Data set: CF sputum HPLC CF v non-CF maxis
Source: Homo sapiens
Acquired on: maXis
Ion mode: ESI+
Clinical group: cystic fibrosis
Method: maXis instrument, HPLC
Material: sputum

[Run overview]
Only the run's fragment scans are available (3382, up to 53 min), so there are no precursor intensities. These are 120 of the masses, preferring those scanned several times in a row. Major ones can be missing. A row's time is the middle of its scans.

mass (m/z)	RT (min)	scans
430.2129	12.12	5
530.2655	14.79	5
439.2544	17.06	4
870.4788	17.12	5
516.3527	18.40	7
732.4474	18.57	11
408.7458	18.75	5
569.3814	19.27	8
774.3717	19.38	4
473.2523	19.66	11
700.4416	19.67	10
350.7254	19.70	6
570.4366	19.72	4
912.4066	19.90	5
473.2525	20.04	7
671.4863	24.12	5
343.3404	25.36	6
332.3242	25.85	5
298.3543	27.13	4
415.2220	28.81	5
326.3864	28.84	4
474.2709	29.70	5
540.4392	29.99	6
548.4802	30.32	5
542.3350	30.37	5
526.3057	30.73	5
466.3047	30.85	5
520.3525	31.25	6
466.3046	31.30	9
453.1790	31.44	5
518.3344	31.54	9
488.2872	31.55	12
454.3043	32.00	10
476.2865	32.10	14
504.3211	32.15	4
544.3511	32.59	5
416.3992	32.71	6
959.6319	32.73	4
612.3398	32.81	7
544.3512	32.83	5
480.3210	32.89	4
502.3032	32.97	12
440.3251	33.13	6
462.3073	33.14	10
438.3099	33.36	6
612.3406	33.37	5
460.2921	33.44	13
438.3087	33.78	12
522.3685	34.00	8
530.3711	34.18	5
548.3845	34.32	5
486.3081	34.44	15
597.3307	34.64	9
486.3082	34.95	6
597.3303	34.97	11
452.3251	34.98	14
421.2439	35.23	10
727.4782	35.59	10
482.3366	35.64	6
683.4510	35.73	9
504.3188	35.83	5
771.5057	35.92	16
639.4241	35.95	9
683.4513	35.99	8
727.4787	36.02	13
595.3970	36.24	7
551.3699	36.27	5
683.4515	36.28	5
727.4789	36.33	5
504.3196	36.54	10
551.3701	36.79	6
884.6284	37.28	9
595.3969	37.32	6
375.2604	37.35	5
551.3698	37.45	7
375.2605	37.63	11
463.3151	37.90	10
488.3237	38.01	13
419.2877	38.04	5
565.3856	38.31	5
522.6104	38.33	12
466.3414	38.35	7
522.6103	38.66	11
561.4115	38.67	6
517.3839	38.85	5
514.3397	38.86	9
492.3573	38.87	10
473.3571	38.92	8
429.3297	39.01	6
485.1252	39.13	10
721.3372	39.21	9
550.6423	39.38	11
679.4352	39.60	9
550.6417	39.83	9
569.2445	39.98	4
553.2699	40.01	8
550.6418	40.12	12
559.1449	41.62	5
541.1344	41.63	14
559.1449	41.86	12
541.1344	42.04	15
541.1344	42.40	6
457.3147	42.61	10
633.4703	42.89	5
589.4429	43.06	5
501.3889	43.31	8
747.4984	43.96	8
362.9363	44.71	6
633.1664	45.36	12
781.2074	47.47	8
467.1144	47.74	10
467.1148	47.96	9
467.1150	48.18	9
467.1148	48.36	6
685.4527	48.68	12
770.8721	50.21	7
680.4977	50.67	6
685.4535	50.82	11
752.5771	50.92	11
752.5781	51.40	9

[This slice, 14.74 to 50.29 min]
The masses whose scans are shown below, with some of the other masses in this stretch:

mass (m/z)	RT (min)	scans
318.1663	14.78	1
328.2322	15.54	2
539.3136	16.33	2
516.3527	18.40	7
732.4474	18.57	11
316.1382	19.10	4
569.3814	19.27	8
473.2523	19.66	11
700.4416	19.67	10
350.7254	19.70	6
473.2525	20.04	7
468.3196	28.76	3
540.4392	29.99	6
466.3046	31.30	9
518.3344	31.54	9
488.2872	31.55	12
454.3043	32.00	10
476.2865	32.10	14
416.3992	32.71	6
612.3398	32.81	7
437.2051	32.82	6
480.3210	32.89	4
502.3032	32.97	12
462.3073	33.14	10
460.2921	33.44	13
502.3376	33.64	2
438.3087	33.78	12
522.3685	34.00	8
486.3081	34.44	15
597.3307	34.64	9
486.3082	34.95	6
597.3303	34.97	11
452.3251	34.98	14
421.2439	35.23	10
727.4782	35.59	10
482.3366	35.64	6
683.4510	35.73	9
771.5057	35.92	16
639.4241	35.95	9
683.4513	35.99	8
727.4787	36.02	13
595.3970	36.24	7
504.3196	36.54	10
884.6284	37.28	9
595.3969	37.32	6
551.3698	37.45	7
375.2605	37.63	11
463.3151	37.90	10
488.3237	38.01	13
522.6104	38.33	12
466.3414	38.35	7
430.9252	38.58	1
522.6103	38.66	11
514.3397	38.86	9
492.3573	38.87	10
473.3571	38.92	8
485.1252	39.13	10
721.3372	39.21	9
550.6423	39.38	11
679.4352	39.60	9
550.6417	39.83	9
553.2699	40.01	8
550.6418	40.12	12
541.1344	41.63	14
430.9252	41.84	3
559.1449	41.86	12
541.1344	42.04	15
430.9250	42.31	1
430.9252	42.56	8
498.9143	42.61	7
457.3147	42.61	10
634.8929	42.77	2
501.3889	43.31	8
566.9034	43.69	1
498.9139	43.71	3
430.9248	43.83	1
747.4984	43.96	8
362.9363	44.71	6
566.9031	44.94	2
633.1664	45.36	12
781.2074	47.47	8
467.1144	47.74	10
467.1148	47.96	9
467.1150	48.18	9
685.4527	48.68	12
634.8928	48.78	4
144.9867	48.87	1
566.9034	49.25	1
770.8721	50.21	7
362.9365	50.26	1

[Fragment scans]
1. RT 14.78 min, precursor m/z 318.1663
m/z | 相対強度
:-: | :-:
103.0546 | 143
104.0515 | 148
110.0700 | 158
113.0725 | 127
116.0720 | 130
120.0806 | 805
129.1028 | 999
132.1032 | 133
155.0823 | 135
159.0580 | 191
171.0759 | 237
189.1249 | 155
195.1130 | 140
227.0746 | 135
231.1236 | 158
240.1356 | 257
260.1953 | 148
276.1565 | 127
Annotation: Tentative composition C13H24N3O6+. The call may need more than this one scan. Confidence 0.54.
Peak formulas, by exact mass: 103.0546: C8H7+ | 110.0700: C5H8N3+ | 116.0720: C5H10NO2+ | 129.1028: C6H13N2O+ | 132.1032: C6H14NO2+ | 155.0823: C7H11N2O2+ | 171.0759: C7H11N2O3+ | 195.1130: C10H15N2O2+ | 231.1236: C11H19O5+ loss of C2H5N3O | 240.1356: C11H18N3O3+ loss of C2H6O3 | 276.1565: C11H22N3O5+ loss of C2H2O

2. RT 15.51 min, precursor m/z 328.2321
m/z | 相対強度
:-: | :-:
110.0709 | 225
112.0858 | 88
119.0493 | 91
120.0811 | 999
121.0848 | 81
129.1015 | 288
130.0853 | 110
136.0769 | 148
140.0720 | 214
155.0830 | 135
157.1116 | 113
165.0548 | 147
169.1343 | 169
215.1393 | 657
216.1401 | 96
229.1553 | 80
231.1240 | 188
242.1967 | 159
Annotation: Tentative composition C14H34NO7+. The call may need more than this one scan.

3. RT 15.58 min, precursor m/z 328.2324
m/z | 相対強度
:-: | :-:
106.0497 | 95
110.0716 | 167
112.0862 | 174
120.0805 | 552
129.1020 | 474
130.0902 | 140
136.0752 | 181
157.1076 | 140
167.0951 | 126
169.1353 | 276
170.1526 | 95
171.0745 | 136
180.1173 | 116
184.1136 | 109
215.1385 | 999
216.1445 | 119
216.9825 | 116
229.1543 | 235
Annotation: Tentative composition C14H34NO7+. The call may need more than this one scan.

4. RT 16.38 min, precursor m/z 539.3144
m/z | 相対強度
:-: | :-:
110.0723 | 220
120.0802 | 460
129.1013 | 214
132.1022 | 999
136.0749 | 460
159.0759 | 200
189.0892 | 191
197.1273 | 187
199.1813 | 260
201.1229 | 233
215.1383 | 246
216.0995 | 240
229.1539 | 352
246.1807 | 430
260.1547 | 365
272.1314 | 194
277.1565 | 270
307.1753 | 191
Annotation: Tentative composition C25H43N6O7+. The call may need more than this one scan. Confidence 0.58.
Peak formulas, by exact mass: 129.1013: C6H13N2O+ | 132.1022: C6H14NO2+ | 136.0749: C8H10NO+ | 159.0759: C6H11N2O3+ | 197.1273: C10H17N2O2+ | 199.1813: C11H23N2O+ | 201.1229: C9H17N2O3+ | 215.1383: C10H19N2O3+ | 229.1539: C11H21N2O3+ | 246.1807: C11H24N3O3+

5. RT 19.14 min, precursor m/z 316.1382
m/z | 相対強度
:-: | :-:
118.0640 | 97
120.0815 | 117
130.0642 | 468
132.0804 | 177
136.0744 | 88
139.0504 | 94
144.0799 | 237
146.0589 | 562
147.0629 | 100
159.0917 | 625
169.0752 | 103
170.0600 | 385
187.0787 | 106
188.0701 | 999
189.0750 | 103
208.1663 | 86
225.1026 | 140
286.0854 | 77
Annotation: Tentative composition C15H18N5O3+. Confidence 0.56.
Structure candidates for C15H17N5O3 [M+H]+, most likely first: CCOC(=O)C(Cc1c[nH]c2ccccc12)NC(=O)CN=[N+]=[N-] (20%) | not listed (80%)
Peak formulas, by exact mass: 118.0640: C8H8N+ | 130.0642: C9H8N+ | 132.0804: C9H10N+ | 136.0744: C8H10NO+ | 139.0504: C6H7N2O2+ | 144.0799: C10H10N+ | 146.0589: C9H8NO+ | 159.0917: C10H11N2+ | 169.0752: C11H9N2+ | 170.0600: C11H8NO+ | 188.0701: C11H10NO2+ | 225.1026: C14H13N2O+ loss of CH5N3O2

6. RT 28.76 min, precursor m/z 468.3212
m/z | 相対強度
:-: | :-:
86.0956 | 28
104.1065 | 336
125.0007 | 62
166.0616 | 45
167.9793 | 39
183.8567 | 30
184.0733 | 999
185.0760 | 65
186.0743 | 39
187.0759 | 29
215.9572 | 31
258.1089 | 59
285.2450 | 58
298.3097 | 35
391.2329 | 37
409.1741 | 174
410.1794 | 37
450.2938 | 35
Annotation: Tentative composition C23H51NO4PS+. Confidence 0.74.
Structure candidates, most likely first: CCCCCCCCCCCCCCCCSCCOP(=O)([O-])OCC[N+](C)(C)C as [M+H]+ (17%) | CCCCCCCCCCCCCCCSCCCOP(=O)(O)OCC[N+](C)(C)C as [M+H]+ (6%) | not listed (77%)
Peak formulas, by exact mass: 104.1065: C5H14NO+ | 125.0007: C2H6O4P+ | 166.0616: C5H13NO3P+

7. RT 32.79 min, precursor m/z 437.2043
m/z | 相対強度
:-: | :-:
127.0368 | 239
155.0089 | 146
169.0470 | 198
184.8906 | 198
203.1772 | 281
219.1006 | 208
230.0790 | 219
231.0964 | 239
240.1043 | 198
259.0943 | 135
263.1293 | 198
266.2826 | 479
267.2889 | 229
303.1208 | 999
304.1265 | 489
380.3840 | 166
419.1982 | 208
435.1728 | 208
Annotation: Tentative composition C20H29N4O7+. The call may need more than this one scan. Confidence 0.56.
Peak formulas, by exact mass: 155.0089: C5H3N2O4+ | 203.1772: C15H23+ | 219.1006: C13H15O3+ | 231.0964: C9H15N2O5+ | 240.1043: C8H18NO7+

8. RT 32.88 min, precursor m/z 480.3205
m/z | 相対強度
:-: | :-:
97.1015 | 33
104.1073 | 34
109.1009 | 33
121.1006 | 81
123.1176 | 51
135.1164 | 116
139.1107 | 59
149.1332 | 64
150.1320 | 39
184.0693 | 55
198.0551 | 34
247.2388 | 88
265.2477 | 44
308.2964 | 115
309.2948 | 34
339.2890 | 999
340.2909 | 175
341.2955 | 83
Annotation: Tentative composition C23H46NO9+. The call may need more than this one scan. Confidence 0.57.
Peak formulas, by exact mass: 121.1006: C9H13+ | 123.1176: C9H15+ | 135.1164: C10H15+ | 139.1107: C9H15O+ | 149.1332: C11H17+ | 247.2388: C18H31+ | 308.2964: C20H38NO+ | 339.2890: C21H39O3+

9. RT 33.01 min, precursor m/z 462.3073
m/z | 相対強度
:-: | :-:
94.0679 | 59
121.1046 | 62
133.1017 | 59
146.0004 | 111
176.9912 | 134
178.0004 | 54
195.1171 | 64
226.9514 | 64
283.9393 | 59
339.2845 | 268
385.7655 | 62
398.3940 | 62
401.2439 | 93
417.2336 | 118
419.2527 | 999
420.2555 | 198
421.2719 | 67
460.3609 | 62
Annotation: Tentative composition C29H40N3O2+. The call may need more than this one scan. Confidence 0.55.
Structure candidates for C29H39N3O2 [M+H]+, most likely first: echinulin, C=CC(C)(C)c1[nH]c2c(CC=C(C)C)cc(CC=C(C)C)cc2c1CC1N=C(O)C(C)N=C1O (40%) | not listed (60%)
Peak formulas, by exact mass: 133.1017: C10H13+ | 195.1171: C15H15+ | 401.2439: C28H33O2+ loss of CH7N3

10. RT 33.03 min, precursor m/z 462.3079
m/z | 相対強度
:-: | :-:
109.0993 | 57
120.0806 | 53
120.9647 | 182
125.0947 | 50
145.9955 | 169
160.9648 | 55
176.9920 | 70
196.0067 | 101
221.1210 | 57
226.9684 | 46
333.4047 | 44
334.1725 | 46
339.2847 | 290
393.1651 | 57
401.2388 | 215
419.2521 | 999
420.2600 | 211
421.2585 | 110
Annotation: Tentative composition C29H40N3O2+. The call may need more than this one scan. Confidence 0.57.
Structure candidates for C29H39N3O2 [M+H]+, most likely first: echinulin, C=CC(C)(C)c1[nH]c2c(CC=C(C)C)cc(CC=C(C)C)cc2c1CC1N=C(O)C(C)N=C1O (48%) | not listed (52%)
Peak formulas, by exact mass: 109.0993: C8H13+ | 125.0947: C8H13O+ | 420.2600: C26H34N3O2+ loss of C3H6

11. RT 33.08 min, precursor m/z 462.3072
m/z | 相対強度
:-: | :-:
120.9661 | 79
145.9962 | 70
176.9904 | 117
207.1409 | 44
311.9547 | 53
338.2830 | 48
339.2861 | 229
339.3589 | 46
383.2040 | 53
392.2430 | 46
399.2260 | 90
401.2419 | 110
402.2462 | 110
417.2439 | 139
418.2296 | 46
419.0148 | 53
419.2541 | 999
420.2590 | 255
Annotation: Tentative composition C29H40N3O2+. The call may need more than this one scan. Confidence 0.53.
Structure candidates for C29H39N3O2 [M+H]+, most likely first: echinulin, C=CC(C)(C)c1[nH]c2c(CC=C(C)C)cc(CC=C(C)C)cc2c1CC1N=C(O)C(C)N=C1O (40%) | not listed (60%)
Peak formulas, by exact mass: 401.2419: C28H33O2+ loss of CH7N3 | 402.2462: C27H32NO2+ loss of C2H8N2

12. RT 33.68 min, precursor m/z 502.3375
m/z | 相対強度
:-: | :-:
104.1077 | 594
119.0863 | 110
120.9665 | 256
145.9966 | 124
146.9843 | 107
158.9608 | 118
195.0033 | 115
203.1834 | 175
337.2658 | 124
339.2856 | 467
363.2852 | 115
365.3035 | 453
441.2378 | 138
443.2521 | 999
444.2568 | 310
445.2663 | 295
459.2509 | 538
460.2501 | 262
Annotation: Tentative composition C26H48NO8+.

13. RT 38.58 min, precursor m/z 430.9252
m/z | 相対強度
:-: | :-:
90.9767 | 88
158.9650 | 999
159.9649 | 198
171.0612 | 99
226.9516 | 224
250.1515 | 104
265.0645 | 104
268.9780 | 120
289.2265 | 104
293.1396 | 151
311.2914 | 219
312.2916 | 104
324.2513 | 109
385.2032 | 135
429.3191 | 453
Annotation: Reads as inorganic or metal-containing ion. Confidence 0.80.

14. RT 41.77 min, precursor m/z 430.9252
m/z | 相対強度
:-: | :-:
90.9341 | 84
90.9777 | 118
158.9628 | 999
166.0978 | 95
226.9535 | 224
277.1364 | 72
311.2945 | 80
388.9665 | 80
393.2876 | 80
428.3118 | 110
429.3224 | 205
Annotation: Reads as inorganic or metal-containing ion. Confidence 0.80.

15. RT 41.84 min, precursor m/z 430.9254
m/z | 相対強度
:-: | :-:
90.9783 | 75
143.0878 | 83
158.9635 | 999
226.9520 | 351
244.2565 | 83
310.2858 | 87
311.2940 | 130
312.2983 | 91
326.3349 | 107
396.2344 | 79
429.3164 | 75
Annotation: Reads as inorganic or metal-containing ion. Confidence 0.80.

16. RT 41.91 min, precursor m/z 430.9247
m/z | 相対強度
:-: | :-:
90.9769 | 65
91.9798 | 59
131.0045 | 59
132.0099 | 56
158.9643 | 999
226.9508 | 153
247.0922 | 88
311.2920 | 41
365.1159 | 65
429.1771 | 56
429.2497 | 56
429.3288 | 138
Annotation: Reads as inorganic or metal-containing ion. Confidence 0.80.

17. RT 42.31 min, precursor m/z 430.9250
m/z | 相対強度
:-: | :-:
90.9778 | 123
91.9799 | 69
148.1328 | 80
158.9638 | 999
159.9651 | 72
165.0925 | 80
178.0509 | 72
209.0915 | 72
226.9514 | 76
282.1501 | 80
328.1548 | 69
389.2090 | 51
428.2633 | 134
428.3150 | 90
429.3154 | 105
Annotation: Reads as inorganic or metal-containing ion. Confidence 0.80.

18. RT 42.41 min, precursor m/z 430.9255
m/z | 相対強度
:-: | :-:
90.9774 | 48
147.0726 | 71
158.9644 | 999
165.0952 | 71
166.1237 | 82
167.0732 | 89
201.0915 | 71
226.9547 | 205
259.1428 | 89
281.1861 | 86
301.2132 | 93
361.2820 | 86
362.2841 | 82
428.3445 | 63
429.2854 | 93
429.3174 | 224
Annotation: Reads as inorganic or metal-containing ion. Confidence 0.80.

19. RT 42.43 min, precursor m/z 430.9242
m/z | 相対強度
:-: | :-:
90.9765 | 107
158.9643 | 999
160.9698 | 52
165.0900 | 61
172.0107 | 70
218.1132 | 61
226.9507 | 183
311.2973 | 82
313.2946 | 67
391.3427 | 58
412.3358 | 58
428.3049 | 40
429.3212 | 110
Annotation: Reads as inorganic or metal-containing ion. Confidence 0.80.

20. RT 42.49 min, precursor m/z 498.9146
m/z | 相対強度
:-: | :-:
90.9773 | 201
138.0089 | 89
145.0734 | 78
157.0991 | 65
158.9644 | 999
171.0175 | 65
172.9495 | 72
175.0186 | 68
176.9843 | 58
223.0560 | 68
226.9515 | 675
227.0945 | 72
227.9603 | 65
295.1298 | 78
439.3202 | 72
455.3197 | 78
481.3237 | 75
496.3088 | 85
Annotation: Reads as inorganic or metal-containing ion. Confidence 0.80.

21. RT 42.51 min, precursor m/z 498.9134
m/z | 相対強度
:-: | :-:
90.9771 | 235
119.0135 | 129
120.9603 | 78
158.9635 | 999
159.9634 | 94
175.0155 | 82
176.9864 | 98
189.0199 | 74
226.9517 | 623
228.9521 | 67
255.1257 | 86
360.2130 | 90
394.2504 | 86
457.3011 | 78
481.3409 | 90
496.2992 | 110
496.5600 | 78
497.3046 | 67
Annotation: Reads as inorganic or metal-containing ion. Confidence 0.80.

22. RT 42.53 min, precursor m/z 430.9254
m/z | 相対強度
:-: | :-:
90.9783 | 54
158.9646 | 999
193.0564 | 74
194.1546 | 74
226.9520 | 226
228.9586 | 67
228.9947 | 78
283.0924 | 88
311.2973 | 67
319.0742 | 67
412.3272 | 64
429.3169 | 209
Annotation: Reads as inorganic or metal-containing ion. Confidence 0.80.

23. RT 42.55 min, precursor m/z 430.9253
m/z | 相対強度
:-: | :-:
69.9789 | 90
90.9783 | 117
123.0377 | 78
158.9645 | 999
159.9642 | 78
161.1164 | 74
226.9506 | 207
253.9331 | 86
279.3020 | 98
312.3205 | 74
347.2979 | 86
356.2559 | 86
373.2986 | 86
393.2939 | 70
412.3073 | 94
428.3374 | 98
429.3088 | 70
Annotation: Reads as inorganic or metal-containing ion. Confidence 0.80.

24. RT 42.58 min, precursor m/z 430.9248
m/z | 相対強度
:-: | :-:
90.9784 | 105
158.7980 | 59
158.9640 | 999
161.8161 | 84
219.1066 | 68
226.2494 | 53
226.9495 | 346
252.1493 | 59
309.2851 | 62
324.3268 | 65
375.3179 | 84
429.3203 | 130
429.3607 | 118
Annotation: Reads as inorganic or metal-containing ion. Confidence 0.80.

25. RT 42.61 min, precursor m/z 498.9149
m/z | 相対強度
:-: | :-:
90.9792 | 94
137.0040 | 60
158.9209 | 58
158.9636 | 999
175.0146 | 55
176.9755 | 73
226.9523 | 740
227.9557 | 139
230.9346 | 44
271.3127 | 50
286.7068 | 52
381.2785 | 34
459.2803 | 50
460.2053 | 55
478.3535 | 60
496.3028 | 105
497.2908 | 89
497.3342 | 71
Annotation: Reads as inorganic or metal-containing ion. Confidence 0.80.

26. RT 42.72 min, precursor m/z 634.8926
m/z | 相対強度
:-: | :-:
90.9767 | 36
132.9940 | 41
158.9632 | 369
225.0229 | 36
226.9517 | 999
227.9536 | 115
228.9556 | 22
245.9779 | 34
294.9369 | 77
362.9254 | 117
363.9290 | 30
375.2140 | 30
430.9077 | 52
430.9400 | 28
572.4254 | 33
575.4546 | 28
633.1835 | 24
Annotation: Reads as inorganic or metal-containing ion. Confidence 0.80.

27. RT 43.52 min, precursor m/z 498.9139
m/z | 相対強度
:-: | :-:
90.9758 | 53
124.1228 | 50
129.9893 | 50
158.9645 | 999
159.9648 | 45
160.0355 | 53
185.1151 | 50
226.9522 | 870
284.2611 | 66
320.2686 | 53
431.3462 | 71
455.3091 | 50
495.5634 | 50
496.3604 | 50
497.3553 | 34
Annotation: Reads as inorganic or metal-containing ion. Confidence 0.80.

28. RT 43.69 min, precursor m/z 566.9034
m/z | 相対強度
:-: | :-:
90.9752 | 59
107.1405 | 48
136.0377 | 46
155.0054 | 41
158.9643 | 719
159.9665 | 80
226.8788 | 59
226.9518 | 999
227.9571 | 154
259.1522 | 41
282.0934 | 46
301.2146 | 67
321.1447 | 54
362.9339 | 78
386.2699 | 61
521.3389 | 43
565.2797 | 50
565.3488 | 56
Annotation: Reads as inorganic or metal-containing ion. Confidence 0.80.

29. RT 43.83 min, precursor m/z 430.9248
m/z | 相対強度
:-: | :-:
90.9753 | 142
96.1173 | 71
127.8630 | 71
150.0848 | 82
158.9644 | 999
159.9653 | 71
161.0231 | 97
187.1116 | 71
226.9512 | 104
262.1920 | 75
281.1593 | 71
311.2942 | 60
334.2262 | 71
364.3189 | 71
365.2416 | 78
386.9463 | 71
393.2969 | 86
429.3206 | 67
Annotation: Reads as inorganic or metal-containing ion. Confidence 0.80.

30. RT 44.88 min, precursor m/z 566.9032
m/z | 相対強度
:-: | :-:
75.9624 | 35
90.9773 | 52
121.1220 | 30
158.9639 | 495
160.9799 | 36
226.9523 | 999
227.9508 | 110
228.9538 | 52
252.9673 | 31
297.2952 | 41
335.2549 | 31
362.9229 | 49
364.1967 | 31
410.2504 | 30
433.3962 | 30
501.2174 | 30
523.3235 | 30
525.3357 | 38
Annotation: Reads as inorganic or metal-containing ion. Confidence 0.80.

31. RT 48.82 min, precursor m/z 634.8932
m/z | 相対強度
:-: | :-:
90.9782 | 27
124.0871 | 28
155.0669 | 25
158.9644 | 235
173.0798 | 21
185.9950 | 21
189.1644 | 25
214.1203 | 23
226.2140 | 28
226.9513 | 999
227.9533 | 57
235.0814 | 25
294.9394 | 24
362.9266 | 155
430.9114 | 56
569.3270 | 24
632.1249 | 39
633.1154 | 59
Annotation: Reads as inorganic or metal-containing ion. Confidence 0.80.

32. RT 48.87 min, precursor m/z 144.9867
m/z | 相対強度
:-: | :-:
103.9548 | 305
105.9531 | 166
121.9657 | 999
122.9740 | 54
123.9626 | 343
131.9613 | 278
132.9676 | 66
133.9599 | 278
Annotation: Reads as inorganic or metal-containing ion. Confidence 0.80.

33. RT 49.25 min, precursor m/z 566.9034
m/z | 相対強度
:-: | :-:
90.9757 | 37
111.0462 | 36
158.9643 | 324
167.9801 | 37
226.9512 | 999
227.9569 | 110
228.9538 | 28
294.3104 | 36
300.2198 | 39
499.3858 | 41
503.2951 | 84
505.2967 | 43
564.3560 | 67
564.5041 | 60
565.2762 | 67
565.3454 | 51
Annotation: Reads as inorganic or metal-containing ion. Confidence 0.80.

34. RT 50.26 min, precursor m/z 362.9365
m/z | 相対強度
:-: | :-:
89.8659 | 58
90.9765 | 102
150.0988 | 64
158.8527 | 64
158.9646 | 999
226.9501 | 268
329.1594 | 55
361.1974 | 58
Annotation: Reads as inorganic or metal-containing ion. Confidence 0.80.

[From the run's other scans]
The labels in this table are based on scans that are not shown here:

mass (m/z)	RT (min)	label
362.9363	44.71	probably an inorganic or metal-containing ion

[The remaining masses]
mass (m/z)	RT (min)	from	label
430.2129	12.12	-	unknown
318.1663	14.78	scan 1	tentatively C13H24N3O6+
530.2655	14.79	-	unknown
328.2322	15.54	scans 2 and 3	tentatively C14H34NO7+
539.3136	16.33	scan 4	tentatively C25H43N6O7+
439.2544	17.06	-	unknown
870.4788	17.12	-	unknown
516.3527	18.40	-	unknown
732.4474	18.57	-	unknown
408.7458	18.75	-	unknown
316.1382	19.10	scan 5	tentatively C15H18N5O3+
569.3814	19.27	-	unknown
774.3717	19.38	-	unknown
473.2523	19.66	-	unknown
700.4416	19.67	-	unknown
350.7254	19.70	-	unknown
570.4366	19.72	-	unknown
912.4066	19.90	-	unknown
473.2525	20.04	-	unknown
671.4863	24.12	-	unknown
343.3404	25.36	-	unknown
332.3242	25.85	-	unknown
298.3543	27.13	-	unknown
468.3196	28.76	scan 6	tentatively C23H51NO4PS+
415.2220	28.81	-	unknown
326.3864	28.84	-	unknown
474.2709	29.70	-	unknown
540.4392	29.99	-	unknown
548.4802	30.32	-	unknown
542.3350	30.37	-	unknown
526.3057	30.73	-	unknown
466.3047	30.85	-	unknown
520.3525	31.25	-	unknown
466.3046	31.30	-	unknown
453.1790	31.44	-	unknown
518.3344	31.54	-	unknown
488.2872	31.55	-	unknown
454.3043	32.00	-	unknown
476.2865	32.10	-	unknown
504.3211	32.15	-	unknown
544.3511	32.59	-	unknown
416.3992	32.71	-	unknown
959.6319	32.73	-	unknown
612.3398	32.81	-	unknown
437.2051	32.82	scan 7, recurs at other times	tentatively C20H29N4O7+ (perhaps background, or a peak's tail)
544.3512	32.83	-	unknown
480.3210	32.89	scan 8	tentatively C23H46NO9+
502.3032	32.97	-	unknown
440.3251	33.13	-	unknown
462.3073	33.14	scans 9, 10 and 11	tentatively C29H40N3O2+
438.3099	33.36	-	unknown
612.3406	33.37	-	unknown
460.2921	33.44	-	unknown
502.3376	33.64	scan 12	tentatively C26H48NO8+
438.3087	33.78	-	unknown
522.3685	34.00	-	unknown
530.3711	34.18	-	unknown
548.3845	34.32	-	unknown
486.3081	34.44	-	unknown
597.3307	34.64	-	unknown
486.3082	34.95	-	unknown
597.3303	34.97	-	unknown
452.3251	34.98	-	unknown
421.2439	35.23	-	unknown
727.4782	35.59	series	likely an ethoxylated polymer, in a series with steps of C2H4O
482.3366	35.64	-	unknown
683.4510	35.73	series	likely an ethoxylated polymer, in a series with steps of C2H4O
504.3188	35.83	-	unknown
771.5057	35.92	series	likely an ethoxylated polymer, in a series with steps of C2H4O
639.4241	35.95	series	likely an ethoxylated polymer, in a series with steps of C2H4O
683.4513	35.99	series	likely an ethoxylated polymer, in a series with steps of C2H4O
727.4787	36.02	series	likely an ethoxylated polymer, in a series with steps of C2H4O
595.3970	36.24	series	likely an ethoxylated polymer, in a series with steps of C2H4O
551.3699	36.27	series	likely an ethoxylated polymer, in a series with steps of C2H4O
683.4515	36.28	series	likely an ethoxylated polymer, in a series with steps of C2H4O
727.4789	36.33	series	likely an ethoxylated polymer, in a series with steps of C2H4O
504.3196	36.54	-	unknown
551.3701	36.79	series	likely an ethoxylated polymer, in a series with steps of C2H4O
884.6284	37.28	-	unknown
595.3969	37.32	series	likely an ethoxylated polymer, in a series with steps of C2H4O
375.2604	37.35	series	likely an ethoxylated polymer, in a series with steps of C2H4O
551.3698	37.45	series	likely an ethoxylated polymer, in a series with steps of C2H4O
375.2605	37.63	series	likely an ethoxylated polymer, in a series with steps of C2H4O
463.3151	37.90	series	likely an ethoxylated polymer, in a series with steps of C2H4O
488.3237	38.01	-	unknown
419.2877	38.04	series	likely an ethoxylated polymer, in a series with steps of C2H4O
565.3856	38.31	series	likely an ethoxylated polymer, in a series with steps of C2H4O
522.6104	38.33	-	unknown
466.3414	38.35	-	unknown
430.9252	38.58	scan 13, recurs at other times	probably an inorganic or metal-containing ion (perhaps background, or a peak's tail)
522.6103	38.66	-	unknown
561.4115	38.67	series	likely an ethoxylated polymer, in a series with steps of C2H4O
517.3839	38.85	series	likely an ethoxylated polymer, in a series with steps of C2H4O
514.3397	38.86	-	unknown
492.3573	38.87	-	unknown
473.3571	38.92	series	likely an ethoxylated polymer, in a series with steps of C2H4O
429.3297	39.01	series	likely an ethoxylated polymer, in a series with steps of C2H4O
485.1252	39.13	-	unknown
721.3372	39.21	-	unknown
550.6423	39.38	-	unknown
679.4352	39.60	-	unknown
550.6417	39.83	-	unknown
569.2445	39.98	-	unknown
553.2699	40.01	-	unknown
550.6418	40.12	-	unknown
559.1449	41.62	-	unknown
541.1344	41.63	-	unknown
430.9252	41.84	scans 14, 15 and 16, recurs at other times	probably an inorganic or metal-containing ion (perhaps background, or a peak's tail)
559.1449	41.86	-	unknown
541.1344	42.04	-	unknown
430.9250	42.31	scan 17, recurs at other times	probably an inorganic or metal-containing ion (perhaps background, or a peak's tail)
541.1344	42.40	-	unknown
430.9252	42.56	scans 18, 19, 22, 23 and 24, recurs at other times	probably an inorganic or metal-containing ion (perhaps background, or a peak's tail)
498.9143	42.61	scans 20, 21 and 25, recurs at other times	probably an inorganic or metal-containing ion (perhaps background, or a peak's tail)
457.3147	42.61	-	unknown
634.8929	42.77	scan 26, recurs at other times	probably an inorganic or metal-containing ion (perhaps background, or a peak's tail)
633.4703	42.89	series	likely an ethoxylated polymer, in a series with steps of C2H4O
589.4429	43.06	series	likely an ethoxylated polymer, in a series with steps of C2H4O
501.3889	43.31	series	likely an ethoxylated polymer, in a series with steps of C2H4O
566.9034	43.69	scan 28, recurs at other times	probably an inorganic or metal-containing ion (perhaps background, or a peak's tail)
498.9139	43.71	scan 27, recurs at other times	probably an inorganic or metal-containing ion (perhaps background, or a peak's tail)
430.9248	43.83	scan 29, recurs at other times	probably an inorganic or metal-containing ion (perhaps background, or a peak's tail)
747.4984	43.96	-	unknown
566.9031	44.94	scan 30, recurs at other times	probably an inorganic or metal-containing ion (perhaps background, or a peak's tail)
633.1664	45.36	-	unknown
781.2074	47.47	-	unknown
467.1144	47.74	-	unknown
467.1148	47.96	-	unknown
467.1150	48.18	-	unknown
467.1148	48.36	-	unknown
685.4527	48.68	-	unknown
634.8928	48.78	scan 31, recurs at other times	probably an inorganic or metal-containing ion (perhaps background, or a peak's tail)
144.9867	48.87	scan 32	probably an inorganic or metal-containing ion
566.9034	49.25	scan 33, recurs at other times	probably an inorganic or metal-containing ion (perhaps background, or a peak's tail)
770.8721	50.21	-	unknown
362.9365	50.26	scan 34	probably an inorganic or metal-containing ion
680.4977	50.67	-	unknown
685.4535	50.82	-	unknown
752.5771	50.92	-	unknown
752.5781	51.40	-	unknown